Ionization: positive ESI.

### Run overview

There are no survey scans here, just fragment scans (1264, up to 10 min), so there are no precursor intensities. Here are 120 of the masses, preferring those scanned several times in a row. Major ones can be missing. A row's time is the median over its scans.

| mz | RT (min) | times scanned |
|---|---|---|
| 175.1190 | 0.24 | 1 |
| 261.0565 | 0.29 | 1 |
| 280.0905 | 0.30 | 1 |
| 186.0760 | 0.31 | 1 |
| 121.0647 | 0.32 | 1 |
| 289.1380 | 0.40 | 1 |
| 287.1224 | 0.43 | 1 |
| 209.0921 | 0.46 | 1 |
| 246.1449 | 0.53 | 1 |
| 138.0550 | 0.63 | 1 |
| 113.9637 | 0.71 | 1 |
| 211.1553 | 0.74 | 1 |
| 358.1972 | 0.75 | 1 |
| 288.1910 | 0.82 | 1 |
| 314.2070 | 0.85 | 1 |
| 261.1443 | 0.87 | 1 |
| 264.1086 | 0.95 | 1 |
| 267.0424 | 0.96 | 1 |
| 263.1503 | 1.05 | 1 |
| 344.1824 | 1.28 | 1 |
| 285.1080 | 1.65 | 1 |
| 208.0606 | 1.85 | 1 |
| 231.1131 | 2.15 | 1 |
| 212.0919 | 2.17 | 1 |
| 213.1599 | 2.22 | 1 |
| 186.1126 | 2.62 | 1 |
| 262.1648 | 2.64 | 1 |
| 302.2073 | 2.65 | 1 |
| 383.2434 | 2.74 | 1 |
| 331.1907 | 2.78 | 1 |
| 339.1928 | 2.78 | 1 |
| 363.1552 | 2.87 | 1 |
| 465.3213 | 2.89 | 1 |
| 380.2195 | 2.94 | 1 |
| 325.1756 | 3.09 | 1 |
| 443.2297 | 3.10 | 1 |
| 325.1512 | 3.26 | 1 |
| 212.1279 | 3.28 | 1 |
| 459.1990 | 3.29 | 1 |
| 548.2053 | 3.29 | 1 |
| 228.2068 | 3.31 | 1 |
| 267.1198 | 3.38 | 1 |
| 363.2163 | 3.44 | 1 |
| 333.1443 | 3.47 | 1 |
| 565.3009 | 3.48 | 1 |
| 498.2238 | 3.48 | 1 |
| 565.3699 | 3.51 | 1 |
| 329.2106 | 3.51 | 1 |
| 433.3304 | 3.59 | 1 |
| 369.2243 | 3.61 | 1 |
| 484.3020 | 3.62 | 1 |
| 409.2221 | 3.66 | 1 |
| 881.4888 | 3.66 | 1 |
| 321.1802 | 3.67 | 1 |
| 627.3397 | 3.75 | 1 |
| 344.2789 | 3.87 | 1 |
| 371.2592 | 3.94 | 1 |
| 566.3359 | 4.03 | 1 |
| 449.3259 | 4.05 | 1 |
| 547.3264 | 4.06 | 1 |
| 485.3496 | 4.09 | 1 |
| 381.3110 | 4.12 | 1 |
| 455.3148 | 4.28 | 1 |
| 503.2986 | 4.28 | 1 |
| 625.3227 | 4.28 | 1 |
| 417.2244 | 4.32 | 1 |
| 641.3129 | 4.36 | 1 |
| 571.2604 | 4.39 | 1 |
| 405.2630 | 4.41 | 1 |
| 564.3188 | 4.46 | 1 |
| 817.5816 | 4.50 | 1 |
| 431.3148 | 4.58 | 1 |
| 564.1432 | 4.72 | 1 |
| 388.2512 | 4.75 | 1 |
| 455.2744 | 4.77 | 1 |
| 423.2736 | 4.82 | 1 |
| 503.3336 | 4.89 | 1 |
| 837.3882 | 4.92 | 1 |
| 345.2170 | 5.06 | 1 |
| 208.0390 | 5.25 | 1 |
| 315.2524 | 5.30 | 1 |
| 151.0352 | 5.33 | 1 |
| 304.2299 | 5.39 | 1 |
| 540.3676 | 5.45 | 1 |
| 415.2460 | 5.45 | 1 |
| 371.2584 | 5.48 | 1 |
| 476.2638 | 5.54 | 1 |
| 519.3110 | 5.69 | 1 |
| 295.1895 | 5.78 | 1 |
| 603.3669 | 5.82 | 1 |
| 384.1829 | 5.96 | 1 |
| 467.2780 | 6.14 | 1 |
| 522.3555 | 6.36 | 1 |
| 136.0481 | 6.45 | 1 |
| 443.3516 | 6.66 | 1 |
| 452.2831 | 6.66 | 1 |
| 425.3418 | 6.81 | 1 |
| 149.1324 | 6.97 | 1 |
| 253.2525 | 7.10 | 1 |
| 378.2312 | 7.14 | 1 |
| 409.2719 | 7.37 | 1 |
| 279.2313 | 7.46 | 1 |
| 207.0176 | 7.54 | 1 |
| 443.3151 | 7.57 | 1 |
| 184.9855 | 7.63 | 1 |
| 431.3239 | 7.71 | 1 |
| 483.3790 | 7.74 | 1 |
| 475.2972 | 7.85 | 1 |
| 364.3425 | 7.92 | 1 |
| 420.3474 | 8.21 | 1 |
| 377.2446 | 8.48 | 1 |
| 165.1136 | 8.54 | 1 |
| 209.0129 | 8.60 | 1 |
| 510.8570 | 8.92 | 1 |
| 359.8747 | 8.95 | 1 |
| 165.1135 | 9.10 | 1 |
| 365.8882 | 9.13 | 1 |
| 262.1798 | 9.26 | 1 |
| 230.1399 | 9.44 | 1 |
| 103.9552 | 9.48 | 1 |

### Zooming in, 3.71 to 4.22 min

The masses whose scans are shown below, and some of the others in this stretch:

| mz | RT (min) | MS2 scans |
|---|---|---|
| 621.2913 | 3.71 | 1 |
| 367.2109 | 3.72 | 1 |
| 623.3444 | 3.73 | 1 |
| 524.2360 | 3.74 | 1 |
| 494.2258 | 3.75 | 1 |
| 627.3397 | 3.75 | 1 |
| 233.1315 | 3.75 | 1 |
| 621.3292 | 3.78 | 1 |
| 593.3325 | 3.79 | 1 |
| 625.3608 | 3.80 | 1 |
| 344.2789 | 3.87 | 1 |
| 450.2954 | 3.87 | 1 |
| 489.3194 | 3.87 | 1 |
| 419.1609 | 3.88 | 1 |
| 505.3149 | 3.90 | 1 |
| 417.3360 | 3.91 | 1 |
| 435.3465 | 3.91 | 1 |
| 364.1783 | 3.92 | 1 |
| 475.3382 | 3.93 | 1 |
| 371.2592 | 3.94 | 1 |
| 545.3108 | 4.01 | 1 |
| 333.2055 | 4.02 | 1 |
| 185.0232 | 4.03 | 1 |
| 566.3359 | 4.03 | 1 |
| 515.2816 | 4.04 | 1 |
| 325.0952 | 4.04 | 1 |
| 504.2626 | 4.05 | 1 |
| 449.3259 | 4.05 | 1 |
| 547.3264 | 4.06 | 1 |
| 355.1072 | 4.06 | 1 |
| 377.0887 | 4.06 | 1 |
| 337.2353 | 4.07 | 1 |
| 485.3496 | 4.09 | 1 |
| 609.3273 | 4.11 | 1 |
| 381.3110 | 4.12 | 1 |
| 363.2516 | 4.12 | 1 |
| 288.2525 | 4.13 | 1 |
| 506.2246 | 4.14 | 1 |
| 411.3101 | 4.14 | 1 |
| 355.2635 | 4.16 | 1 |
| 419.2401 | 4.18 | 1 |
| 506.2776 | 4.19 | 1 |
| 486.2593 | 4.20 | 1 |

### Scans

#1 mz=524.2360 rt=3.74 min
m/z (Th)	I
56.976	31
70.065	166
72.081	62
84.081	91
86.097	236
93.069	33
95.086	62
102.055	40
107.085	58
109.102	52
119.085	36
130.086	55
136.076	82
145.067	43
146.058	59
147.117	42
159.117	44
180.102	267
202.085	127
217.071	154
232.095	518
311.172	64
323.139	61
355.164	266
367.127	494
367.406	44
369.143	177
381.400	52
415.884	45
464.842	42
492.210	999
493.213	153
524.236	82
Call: Precursor loses CH4O to 492.210. Fragments with one fitting formula: 136.076 C8H10NO+, 109.102 C8H13+, 107.085 C8H11+, 95.086 C7H11+, 86.097 C5H12N+, 84.081 C5H10N+, 72.081 C4H10N+, 70.065 C4H8N+. Often a marker: 86.097 (leucine or isoleucine immonium), 70.065 (proline immonium); isomers are possible.

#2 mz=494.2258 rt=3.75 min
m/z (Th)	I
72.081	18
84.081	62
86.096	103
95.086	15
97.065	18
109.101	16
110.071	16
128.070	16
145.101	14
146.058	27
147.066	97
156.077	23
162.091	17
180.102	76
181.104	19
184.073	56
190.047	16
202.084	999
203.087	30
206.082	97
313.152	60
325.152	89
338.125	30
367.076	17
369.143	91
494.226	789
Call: Ion formula probably C25H33N3NaO6+. This ion alone may not settle the call. Confidence 0.77.
Peaks: 494.226: C25H33N3NaO6+ (precursor) | 325.152: C17H22N2NaO3+ (C8H11NO3 lost) | 313.152: C16H22N2NaO3+ (C9H11NO3 lost) | 206.082: C11H12NO3+ | 202.084: C10H13NNaO2+ | 180.102: C10H14NO2+ | 147.066: C6H11O4+ | 86.096: C5H12N+ | 84.081: C5H10N+

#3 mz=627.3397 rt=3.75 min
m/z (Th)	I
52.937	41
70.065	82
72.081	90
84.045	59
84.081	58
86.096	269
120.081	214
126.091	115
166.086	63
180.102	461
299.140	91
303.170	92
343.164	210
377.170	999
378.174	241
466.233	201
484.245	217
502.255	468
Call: Likely formula C33H46N4O8 ([M+H]+, ion C33H47N4O8+). Confidence 0.85. Likely class: Tetrapyrroles and derivatives. This scan alone may not settle the call.
Peaks: 502.255: C26H36N3O7+ (C7H11NO lost) | 484.245: C26H34N3O6+ (C7H13NO2 lost) | 466.233: C26H32N3O5+ (C7H15NO3 lost) | 377.170: C19H25N2O6+ | 343.164: C19H23N2O4+ | 303.170: C17H23N2O3+ | 299.140: C17H19N2O3+ | 180.102: C10H14NO2+ | 166.086: C9H12NO2+ | 126.091: C7H12NO+ | 120.081: C8H10N+ | 86.096: C5H12N+ | 84.081: C5H10N+ | 84.045: C4H6NO+ | 72.081: C4H10N+ | 70.065: C4H8N+

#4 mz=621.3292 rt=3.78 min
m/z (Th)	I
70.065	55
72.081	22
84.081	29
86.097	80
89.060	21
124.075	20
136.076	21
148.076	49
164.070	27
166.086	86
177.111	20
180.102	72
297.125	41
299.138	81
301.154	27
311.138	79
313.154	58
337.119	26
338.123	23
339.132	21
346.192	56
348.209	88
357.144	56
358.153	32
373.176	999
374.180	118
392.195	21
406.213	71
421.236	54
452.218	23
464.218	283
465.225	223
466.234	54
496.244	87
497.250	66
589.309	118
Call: Ion formula probably C34H45N4O7+. Confidence 0.74.
Peaks: 496.244: C27H34N3O6+ (C7H11NO lost) | 466.234: C26H32N3O5+ (C8H13NO2 lost) | 464.218: C26H30N3O5+ (C8H15NO2 lost) | 406.213: C24H28N3O3+ | 373.176: C20H25N2O5+ | 357.144: C19H21N2O5+ | 346.192: C22H24N3O+ | 313.154: C18H21N2O3+ | 311.138: C18H19N2O3+ | 299.138: C17H19N2O3+ | 297.125: C17H17N2O3+ | 180.102: C10H14NO2+ | 166.086: C9H12NO2+ | 148.076: C9H10NO+ | 86.097: C5H12N+ | 70.065: C4H8N+

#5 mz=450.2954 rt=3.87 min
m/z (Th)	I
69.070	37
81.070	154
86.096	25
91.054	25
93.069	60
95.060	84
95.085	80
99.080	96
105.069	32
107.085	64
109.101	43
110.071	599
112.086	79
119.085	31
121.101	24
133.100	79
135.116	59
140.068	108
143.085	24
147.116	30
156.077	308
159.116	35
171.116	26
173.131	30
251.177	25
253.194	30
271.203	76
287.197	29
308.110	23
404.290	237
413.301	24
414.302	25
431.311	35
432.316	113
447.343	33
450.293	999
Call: Precursor loses CH2O2 to 404.290. Ranked ion formulas (unconfirmed): C24H40N3O5+ 0.84. If right, neutral C24H39N3O5, [M+H]+. Under C24H40N3O5+: peaks explained: 404.290 C23H38N3O3+, 287.197 C14H27N2O4+, 271.203 C14H27N2O3+, 253.194 C19H25+, 171.116 C13H15+, 159.116 C12H15+, 156.077 C6H10N3O2+, 147.116 C11H15+, 143.085 C11H11+, 135.116 C10H15+, 133.100 C10H13+, 121.101 C9H13+, 119.085 C9H11+, 112.086 C5H10N3+, 110.071 C5H8N3+, 109.101 C8H13+, 107.085 C8H11+, 105.069 C8H9+, 99.080 C6H11O+, 95.085 C7H11+, 95.060 C5H7N2+, 93.069 C7H9+, 91.054 C7H7+, 86.096 C5H12N+, 81.070 C6H9+, 69.070 C5H9+.

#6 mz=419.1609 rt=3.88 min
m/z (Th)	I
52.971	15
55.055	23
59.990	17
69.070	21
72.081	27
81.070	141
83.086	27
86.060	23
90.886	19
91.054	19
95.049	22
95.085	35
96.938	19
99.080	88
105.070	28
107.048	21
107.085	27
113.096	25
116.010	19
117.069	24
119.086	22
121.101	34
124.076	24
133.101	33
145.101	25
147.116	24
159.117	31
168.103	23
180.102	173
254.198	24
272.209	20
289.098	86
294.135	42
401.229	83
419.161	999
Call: Likely formula C19H28N2O5S ([M+Na]+, ion C19H28N2NaO5S+). This scan alone may not settle the call. Confidence 0.90.
Chance of each structure for C19H28N2O5S [M+Na]+: CC(C)(CO)C(O)C(=O)NCCC(=O)NCCSC(=O)Cc1ccccc1 (in silico), p=0.17 | not listed, p=0.83
Peaks: 419.161: C19H28N2NaO5S+ (precursor) | 294.135: C18H18N2O2+• | 289.098: C13H18N2NaO2S+ (C6H10O3 lost) | 180.102: C10H14NO2+ | 168.103: C9H14NO2+ | 159.117: C12H15+ | 147.116: C11H15+ | 145.101: C11H13+ | 133.101: C10H13+ | 124.076: C7H10NO+ | 121.101: C9H13+ | 119.086: C9H11+ | 117.069: C9H9+ | 116.010: C5H3NNaO+ | 113.096: C7H13O+ | 107.085: C8H11+ | 107.048: C7H7O+ | 105.070: C8H9+ | 99.080: C6H11O+ | 95.085: C7H11+ | 95.049: C6H7O+ | 91.054: C7H7+ | 86.060: C4H8NO+ | 83.086: C6H11+ | 81.070: C6H9+ | 72.081: C4H10N+ | 69.070: C5H9+ | 59.990: CH2NS+ | 55.055: C4H7+

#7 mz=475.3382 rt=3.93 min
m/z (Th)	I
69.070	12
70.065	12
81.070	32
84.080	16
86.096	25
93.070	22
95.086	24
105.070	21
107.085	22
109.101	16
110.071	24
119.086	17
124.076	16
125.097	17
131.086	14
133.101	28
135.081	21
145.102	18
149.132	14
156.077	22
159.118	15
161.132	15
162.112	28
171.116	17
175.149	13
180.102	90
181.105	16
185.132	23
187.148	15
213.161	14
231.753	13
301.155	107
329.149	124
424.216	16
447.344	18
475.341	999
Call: Precursor loses CO to 447.344. Fragments with one fitting formula: 161.132 C12H17+, 159.118 C12H15+, 156.077 C6H10N3O2+, 149.132 C11H17+, 145.102 C11H13+, 135.081 C9H11O+, 133.101 C10H13+, 131.086 C10H11+, 125.097 C8H13O+, 124.076 C7H10NO+, 110.071 C5H8N3+, 109.101 C8H13+, 107.085 C8H11+, 105.070 C8H9+, 95.086 C7H11+, 93.070 C7H9+, 86.096 C5H12N+, 84.080 C5H10N+, 81.070 C6H9+, 70.065 C4H8N+, 69.070 C5H9+. Often a marker: 110.071 (histidine immonium), 86.096 (leucine or isoleucine immonium); isomers are possible.

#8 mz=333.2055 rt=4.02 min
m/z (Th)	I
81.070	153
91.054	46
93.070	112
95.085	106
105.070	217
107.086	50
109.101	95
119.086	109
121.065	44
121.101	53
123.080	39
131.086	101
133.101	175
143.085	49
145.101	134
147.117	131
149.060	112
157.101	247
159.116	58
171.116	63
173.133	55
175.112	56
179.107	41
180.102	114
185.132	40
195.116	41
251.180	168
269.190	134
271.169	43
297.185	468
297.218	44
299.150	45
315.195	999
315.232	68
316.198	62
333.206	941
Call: The ion is C20H29O4+. Confidence 1.00.
Peaks: 333.206: C20H29O4+ (precursor) | 315.195: C20H27O3+ (H2O lost) | 297.185: C20H25O2+ (2 H2O lost) | 271.169: C18H23O2+ (C2H6O2 lost) | 269.190: C19H25O+ (CH2O2 + H2O lost) | 251.180: C19H23+ | 179.107: C11H15O2+ (C9H14O2 lost) | 175.112: C12H15O+ (C8H14O3 lost) | 173.133: C13H17+ (C7H12O4 lost) | 171.116: C13H15+ (C7H14O4 lost) | 159.116: C12H15+ (C8H14O4 lost) | 157.101: C12H13+ (C8H16O4 lost) | 149.060: C9H9O2+ (C11H20O2 lost) | 147.117: C11H15+ (C9H14O4 lost) | 145.101: C11H13+ (C9H16O4 lost) | 143.085: C11H11+ (C9H18O4 lost) | 133.101: C10H13+ | 131.086: C10H11+ | 121.101: C9H13+ | 121.065: C8H9O+ | 119.086: C9H11+ | 109.101: C8H13+ | 107.086: C8H11+ | 105.070: C8H9+ | 95.085: C7H11+ | 93.070: C7H9+ | 91.054: C7H7+ | 81.070: C6H9+

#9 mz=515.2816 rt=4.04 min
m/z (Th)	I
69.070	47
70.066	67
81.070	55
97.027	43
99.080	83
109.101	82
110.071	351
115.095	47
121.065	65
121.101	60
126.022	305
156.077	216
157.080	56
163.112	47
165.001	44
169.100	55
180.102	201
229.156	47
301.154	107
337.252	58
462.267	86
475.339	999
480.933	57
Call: Ion formula probably C24H44NaO10+. This ion alone may not settle the call. Much of the strong signal is not assigned to this ion.

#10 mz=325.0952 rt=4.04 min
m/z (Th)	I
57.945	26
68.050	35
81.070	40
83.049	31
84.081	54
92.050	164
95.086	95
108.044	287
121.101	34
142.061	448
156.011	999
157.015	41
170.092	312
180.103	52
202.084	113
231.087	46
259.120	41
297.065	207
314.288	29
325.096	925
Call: Likely formula C13H16N4O4S ([M+H]+, ion C13H17N4O4S+). Confidence 0.98. Likely class: Benzene and substituted derivatives.
Chance of each structure for C13H16N4O4S [M+H]+: CCOc1nc(NS(=O)(=O)c2ccc(N)cc2)cc(OC)n1 (in silico), p=0.09 | CCOc1cc(NS(=O)(=O)c2ccc(N)cc2)nc(OC)n1 (in silico), p=0.05 | CCOc1cc(OC)nc(NS(=O)(=O)c2ccc(N)cc2)n1 (in silico), p=0.03 | not listed, p=0.83
Peaks: 325.096: C13H17N4O4S+ (precursor) | 297.065: C11H13N4O4S+ (C2H4 lost) | 259.120: C13H15N4O2+ (H2O2S lost) | 231.087: C11H11N4O2+ (C2H6O2S lost) | 180.103: C10H14NO2+ (C3H3N3O2S lost) | 170.092: C7H12N3O2+ (C6H5NO2S lost) | 156.011: C6H6NO2S+ (C7H11N3O2 lost) | 142.061: C5H8N3O2+ (C8H9NO2S lost) | 108.044: C6H6NO+ | 95.086: C7H11+ | 92.050: C6H6N+ | 84.081: C5H10N+

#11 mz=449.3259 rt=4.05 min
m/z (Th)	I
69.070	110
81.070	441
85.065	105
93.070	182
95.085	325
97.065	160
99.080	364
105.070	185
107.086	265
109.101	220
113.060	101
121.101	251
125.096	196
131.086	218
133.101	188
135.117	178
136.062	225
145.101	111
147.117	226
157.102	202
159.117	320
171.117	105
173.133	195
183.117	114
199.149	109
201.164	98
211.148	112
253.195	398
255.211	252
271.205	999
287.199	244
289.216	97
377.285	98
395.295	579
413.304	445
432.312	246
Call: The ion is C27H45O5+. Confidence 1.00.
Peaks: 413.304: C27H41O3+ (2 H2O lost) | 395.295: C27H39O2+ (3 H2O lost) | 377.285: C27H37O+ | 289.216: C19H29O2+ (C8H16O3 lost) | 287.199: C19H27O2+ (C8H18O3 lost) | 271.205: C19H27O+ (C8H18O4 lost) | 255.211: C19H27+ (C8H18O5 lost) | 211.148: C16H19+ | 201.164: C15H21+ | 199.149: C15H19+ | 183.117: C14H15+ | 173.133: C13H17+ | 171.117: C13H15+ | 159.117: C12H15+ | 157.102: C12H13+ | 147.117: C11H15+ | 145.101: C11H13+ | 135.117: C10H15+ | 133.101: C10H13+ | 131.086: C10H11+ | 125.096: C8H13O+ | 121.101: C9H13+ | 113.060: C6H9O2+ | 109.101: C8H13+ | 107.086: C8H11+ | 105.070: C8H9+ | 99.080: C6H11O+ | 97.065: C6H9O+ | 95.085: C7H11+ | 93.070: C7H9+ | 85.065: C5H9O+ | 81.070: C6H9+ | 69.070: C5H9+

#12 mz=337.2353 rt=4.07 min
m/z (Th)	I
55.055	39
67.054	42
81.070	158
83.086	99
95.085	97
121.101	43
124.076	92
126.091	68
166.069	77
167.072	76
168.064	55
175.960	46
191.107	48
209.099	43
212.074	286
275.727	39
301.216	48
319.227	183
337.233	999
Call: Precursor loses 2 H2O to 301.216. Fragments with one fitting formula: 124.076 C7H10NO+, 121.101 C9H13+, 95.085 C7H11+, 83.086 C6H11+, 81.070 C6H9+, 67.054 C5H7+, 55.055 C4H7+.

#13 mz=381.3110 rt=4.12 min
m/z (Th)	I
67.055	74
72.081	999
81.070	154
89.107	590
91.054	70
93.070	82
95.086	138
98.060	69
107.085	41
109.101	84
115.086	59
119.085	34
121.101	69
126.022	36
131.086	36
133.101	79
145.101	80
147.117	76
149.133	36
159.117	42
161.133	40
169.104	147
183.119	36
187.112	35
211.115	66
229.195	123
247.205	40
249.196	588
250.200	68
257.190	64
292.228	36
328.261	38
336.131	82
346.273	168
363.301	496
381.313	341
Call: Likely formula C22H40N2O3 ([M+H]+, ion C22H41N2O3+). Confidence 0.79.
Chance of each structure for C22H40N2O3 [M+H]+: CCCCCC(O)C=CC1CCC(=O)C1CCCCC(=O)NCCCCN (in silico), p=0.11 | not listed, p=0.89
Peaks: 381.313: C22H41N2O3+ (precursor) | 363.301: C22H39N2O2+ (H2O lost) | 346.273: C22H36NO2+ (H2O + NH3 lost) | 249.196: C15H25N2O+ (C7H16O2 lost) | 161.133: C12H17+ | 159.117: C12H15+ | 147.117: C11H15+ | 145.101: C11H13+ | 133.101: C10H13+ | 121.101: C9H13+ | 115.086: C5H11N2O+ | 109.101: C8H13+ | 107.085: C8H11+ | 98.060: C5H8NO+ | 95.086: C7H11+ | 93.070: C7H9+ | 91.054: C7H7+ | 89.107: C4H13N2+ | 81.070: C6H9+ | 72.081: C4H10N+ | 67.055: C5H7+

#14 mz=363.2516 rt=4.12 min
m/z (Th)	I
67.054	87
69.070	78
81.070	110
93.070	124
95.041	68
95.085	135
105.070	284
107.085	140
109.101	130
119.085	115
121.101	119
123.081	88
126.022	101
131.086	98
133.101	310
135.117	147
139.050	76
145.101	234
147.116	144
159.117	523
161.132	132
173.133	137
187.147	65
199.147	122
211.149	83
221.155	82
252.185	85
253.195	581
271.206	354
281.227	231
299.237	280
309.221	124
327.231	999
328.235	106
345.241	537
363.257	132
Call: Likely formula C22H34O4 ([M+H]+, ion C22H35O4+). Confidence 0.82.
Chance of each structure: Dinorhyocholic acid, CC(C(=O)O)C1CCC2C3C(O)C(O)C4CC(O)CCC4(C)C3CCC12C as [M+H-H2O]+, p=0.12 | CC1C(=O)OC2CC3C4CCC5CC(O)C(O)CC5(C)C4CCC3(C)C21 as [M+H]+, p=0.09 | CC(C(=O)O)C1CCC2C3CCC4CC(O)CCC4(C)C3C(=O)CC12C as [M+H]+, p=0.08 | Dinoravicholic acid, CC(C(=O)O)C1C(O)CC2C3C(O)CC4CC(O)CCC4(C)C3CCC21C as [M+H-H2O]+, p=0.07 | not listed, p=0.64
Peaks: 363.257: C22H35O4+ (precursor) | 345.241: C22H33O3+ (H2O lost) | 327.231: C22H31O2+ (2 H2O lost) | 309.221: C22H29O+ (3 H2O lost) | 299.237: C21H31O+ (CH2O2 + H2O lost) | 281.227: C21H29+ | 271.206: C19H27O+ (C3H8O3 lost) | 253.195: C19H25+ | 221.155: C14H21O2+ (C8H14O2 lost) | 173.133: C13H17+ (C9H18O4 lost) | 161.132: C12H17+ | 159.117: C12H15+ | 147.116: C11H15+ | 145.101: C11H13+ | 135.117: C10H15+ | 133.101: C10H13+ | 131.086: C10H11+ | 123.081: C8H11O+ | 121.101: C9H13+ | 119.085: C9H11+ | 109.101: C8H13+ | 107.085: C8H11+ | 105.070: C8H9+ | 95.085: C7H11+ | 93.070: C7H9+ | 81.070: C6H9+ | 69.070: C5H9+ | 67.054: C5H7+

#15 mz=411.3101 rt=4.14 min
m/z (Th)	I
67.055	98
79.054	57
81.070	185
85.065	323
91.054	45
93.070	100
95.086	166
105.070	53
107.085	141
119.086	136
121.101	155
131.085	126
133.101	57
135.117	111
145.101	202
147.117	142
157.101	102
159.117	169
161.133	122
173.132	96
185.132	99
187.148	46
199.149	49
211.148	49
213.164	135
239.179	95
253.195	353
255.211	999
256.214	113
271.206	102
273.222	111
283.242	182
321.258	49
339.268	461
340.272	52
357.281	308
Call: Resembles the [M+H]+ spectrum of a known compound (CC1CCC2(CO)C(C(=O)O)=CCCC2C1(C)CCC(CO)CCO, m/z 355.2479); the precursor differs by +C4H8. Formula C24H42O5, [M+H]+. The scaffold is a hypothesis.
Peaks: 339.268: C24H35O+ | 321.258: C24H33+ | 213.164: C16H21+ | 199.149: C15H19+ | 187.148: C14H19+ | 185.132: C14H17+ | 173.132: C13H17+ | 161.133: C12H17+ | 159.117: C12H15+ | 157.101: C12H13+ | 147.117: C11H15+ | 145.101: C11H13+ | 135.117: C10H15+ | 133.101: C10H13+ | 131.085: C10H11+ | 121.101: C9H13+ | 119.086: C9H11+ | 107.085: C8H11+ | 105.070: C8H9+ | 95.086: C7H11+ | 93.070: C7H9+ | 91.054: C7H7+ | 85.065: C5H9O+ | 81.070: C6H9+ | 79.054: C6H7+ | 67.055: C5H7+

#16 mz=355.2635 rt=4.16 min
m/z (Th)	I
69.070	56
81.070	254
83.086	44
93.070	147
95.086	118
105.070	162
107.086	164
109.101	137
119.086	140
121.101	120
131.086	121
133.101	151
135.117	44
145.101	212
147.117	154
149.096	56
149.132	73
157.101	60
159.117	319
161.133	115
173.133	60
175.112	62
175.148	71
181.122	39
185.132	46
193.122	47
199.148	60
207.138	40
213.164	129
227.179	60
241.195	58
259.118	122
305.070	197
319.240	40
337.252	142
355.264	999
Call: Ion formula probably C24H35O2+. Possibly formed in the source. Confidence 0.76.
Peaks: 355.264: C24H35O2+ (precursor) | 337.252: C24H33O+ (H2O lost) | 241.195: C18H25+ (C6H10O2 lost) | 227.179: C17H23+ (C7H12O2 lost) | 213.164: C16H21+ (C8H14O2 lost) | 207.138: C13H19O2+ (C11H16 lost) | 199.148: C15H19+ (C9H16O2 lost) | 193.122: C12H17O2+ (C12H18 lost) | 185.132: C14H17+ (C10H18O2 lost) | 181.122: C11H17O2+ (C13H18 lost) | 175.148: C13H19+ (C11H16O2 lost) | 175.112: C12H15O+ (C12H20O lost) | 173.133: C13H17+ (C11H18O2 lost) | 161.133: C12H17+ (C12H18O2 lost) | 159.117: C12H15+ (C12H20O2 lost) | 157.101: C12H13+ (C12H22O2 lost) | 149.132: C11H17+ | 149.096: C10H13O+ | 147.117: C11H15+ | 145.101: C11H13+ | 135.117: C10H15+ | 133.101: C10H13+ | 131.086: C10H11+ | 121.101: C9H13+ | 119.086: C9H11+ | 109.101: C8H13+ | 107.086: C8H11+ | 105.070: C8H9+ | 95.086: C7H11+ | 93.070: C7H9+ | 83.086: C6H11+ | 81.070: C6H9+ | 69.070: C5H9+

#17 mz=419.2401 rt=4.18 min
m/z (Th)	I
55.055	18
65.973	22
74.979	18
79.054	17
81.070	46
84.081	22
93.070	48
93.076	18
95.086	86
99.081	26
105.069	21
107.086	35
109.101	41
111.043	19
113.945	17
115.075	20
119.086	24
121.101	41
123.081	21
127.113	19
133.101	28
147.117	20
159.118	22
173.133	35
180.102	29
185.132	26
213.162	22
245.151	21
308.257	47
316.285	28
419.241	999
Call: Fragments with one fitting formula: 173.133 C13H17+, 147.117 C11H15+, 133.101 C10H13+, 127.113 C8H15O+, 123.081 C8H11O+, 121.101 C9H13+, 119.086 C9H11+, 115.075 C6H11O2+, 109.101 C8H13+, 107.086 C8H11+, 105.069 C8H9+, 99.081 C6H11O+, 95.086 C7H11+, 93.070 C7H9+, 84.081 C5H10N+, 81.070 C6H9+, 79.054 C6H7+, 55.055 C4H7+. Often a marker: 84.081 (lysine or pipecolate immonium); isomers are possible.

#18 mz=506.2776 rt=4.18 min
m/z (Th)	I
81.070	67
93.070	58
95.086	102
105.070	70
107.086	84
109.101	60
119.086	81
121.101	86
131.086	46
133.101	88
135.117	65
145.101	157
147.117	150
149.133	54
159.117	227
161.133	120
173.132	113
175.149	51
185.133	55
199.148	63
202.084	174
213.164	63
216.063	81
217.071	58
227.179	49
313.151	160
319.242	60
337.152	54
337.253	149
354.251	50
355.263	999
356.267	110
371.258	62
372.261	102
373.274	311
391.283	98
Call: The ion is C24H44NO8S+.

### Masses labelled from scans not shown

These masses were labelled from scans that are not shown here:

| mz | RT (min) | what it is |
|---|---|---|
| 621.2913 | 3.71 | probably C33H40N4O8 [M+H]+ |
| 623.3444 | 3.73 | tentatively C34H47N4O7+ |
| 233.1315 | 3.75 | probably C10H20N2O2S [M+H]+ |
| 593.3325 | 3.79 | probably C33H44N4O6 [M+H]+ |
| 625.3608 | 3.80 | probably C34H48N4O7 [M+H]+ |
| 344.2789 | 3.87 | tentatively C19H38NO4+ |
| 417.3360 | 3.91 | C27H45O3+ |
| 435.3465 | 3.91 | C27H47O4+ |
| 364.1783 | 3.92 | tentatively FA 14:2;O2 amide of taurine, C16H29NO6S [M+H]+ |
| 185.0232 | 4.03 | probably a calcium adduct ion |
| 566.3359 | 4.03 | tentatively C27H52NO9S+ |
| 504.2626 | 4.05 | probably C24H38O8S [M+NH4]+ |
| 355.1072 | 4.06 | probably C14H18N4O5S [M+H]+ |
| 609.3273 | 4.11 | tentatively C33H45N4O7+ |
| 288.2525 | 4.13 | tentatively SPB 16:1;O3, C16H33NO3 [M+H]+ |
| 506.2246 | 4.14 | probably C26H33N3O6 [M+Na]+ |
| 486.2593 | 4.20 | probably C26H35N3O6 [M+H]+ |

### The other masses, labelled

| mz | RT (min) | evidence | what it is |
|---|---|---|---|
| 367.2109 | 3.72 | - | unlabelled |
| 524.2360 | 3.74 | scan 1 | unlabelled |
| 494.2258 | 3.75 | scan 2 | tentatively C25H33N3NaO6+ |
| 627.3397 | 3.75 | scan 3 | probably C33H46N4O8 [M+H]+ |
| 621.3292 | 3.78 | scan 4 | tentatively C34H45N4O7+ |
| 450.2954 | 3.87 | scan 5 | unlabelled |
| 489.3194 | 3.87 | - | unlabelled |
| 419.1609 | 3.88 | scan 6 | probably C19H28N2O5S [M+Na]+ |
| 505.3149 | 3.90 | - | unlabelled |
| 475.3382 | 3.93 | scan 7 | unlabelled |
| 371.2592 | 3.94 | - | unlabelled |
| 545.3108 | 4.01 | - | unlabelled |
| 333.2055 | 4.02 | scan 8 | C20H29O4+ |
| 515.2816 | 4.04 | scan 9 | tentatively C24H44NaO10+ (the spectrum may be mixed) |
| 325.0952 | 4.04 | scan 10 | probably C13H16N4O4S [M+H]+ |
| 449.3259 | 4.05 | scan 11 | C27H45O5+ |
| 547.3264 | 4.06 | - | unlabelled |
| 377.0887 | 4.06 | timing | probably [M+Na]+ of the molecule that gives 355.1072 (C14H18N4O5S) |
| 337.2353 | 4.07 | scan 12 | unlabelled |
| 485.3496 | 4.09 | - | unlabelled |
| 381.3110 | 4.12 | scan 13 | probably C22H40N2O3 [M+H]+ |
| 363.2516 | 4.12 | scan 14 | probably C22H34O4 [M+H]+ |
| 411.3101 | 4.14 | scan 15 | probably C24H42O5 [M+H]+ |
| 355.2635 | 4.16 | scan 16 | tentatively C24H35O2+ |
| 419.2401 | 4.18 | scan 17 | unlabelled |
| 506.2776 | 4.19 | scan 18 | probably C24H44NO8S+ |

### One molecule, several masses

- At 4.06 min, 2 masses probably come from one molecule, C14H18N4O5S: 355.1072 [M+H]+ and 377.0887 [M+Na]+.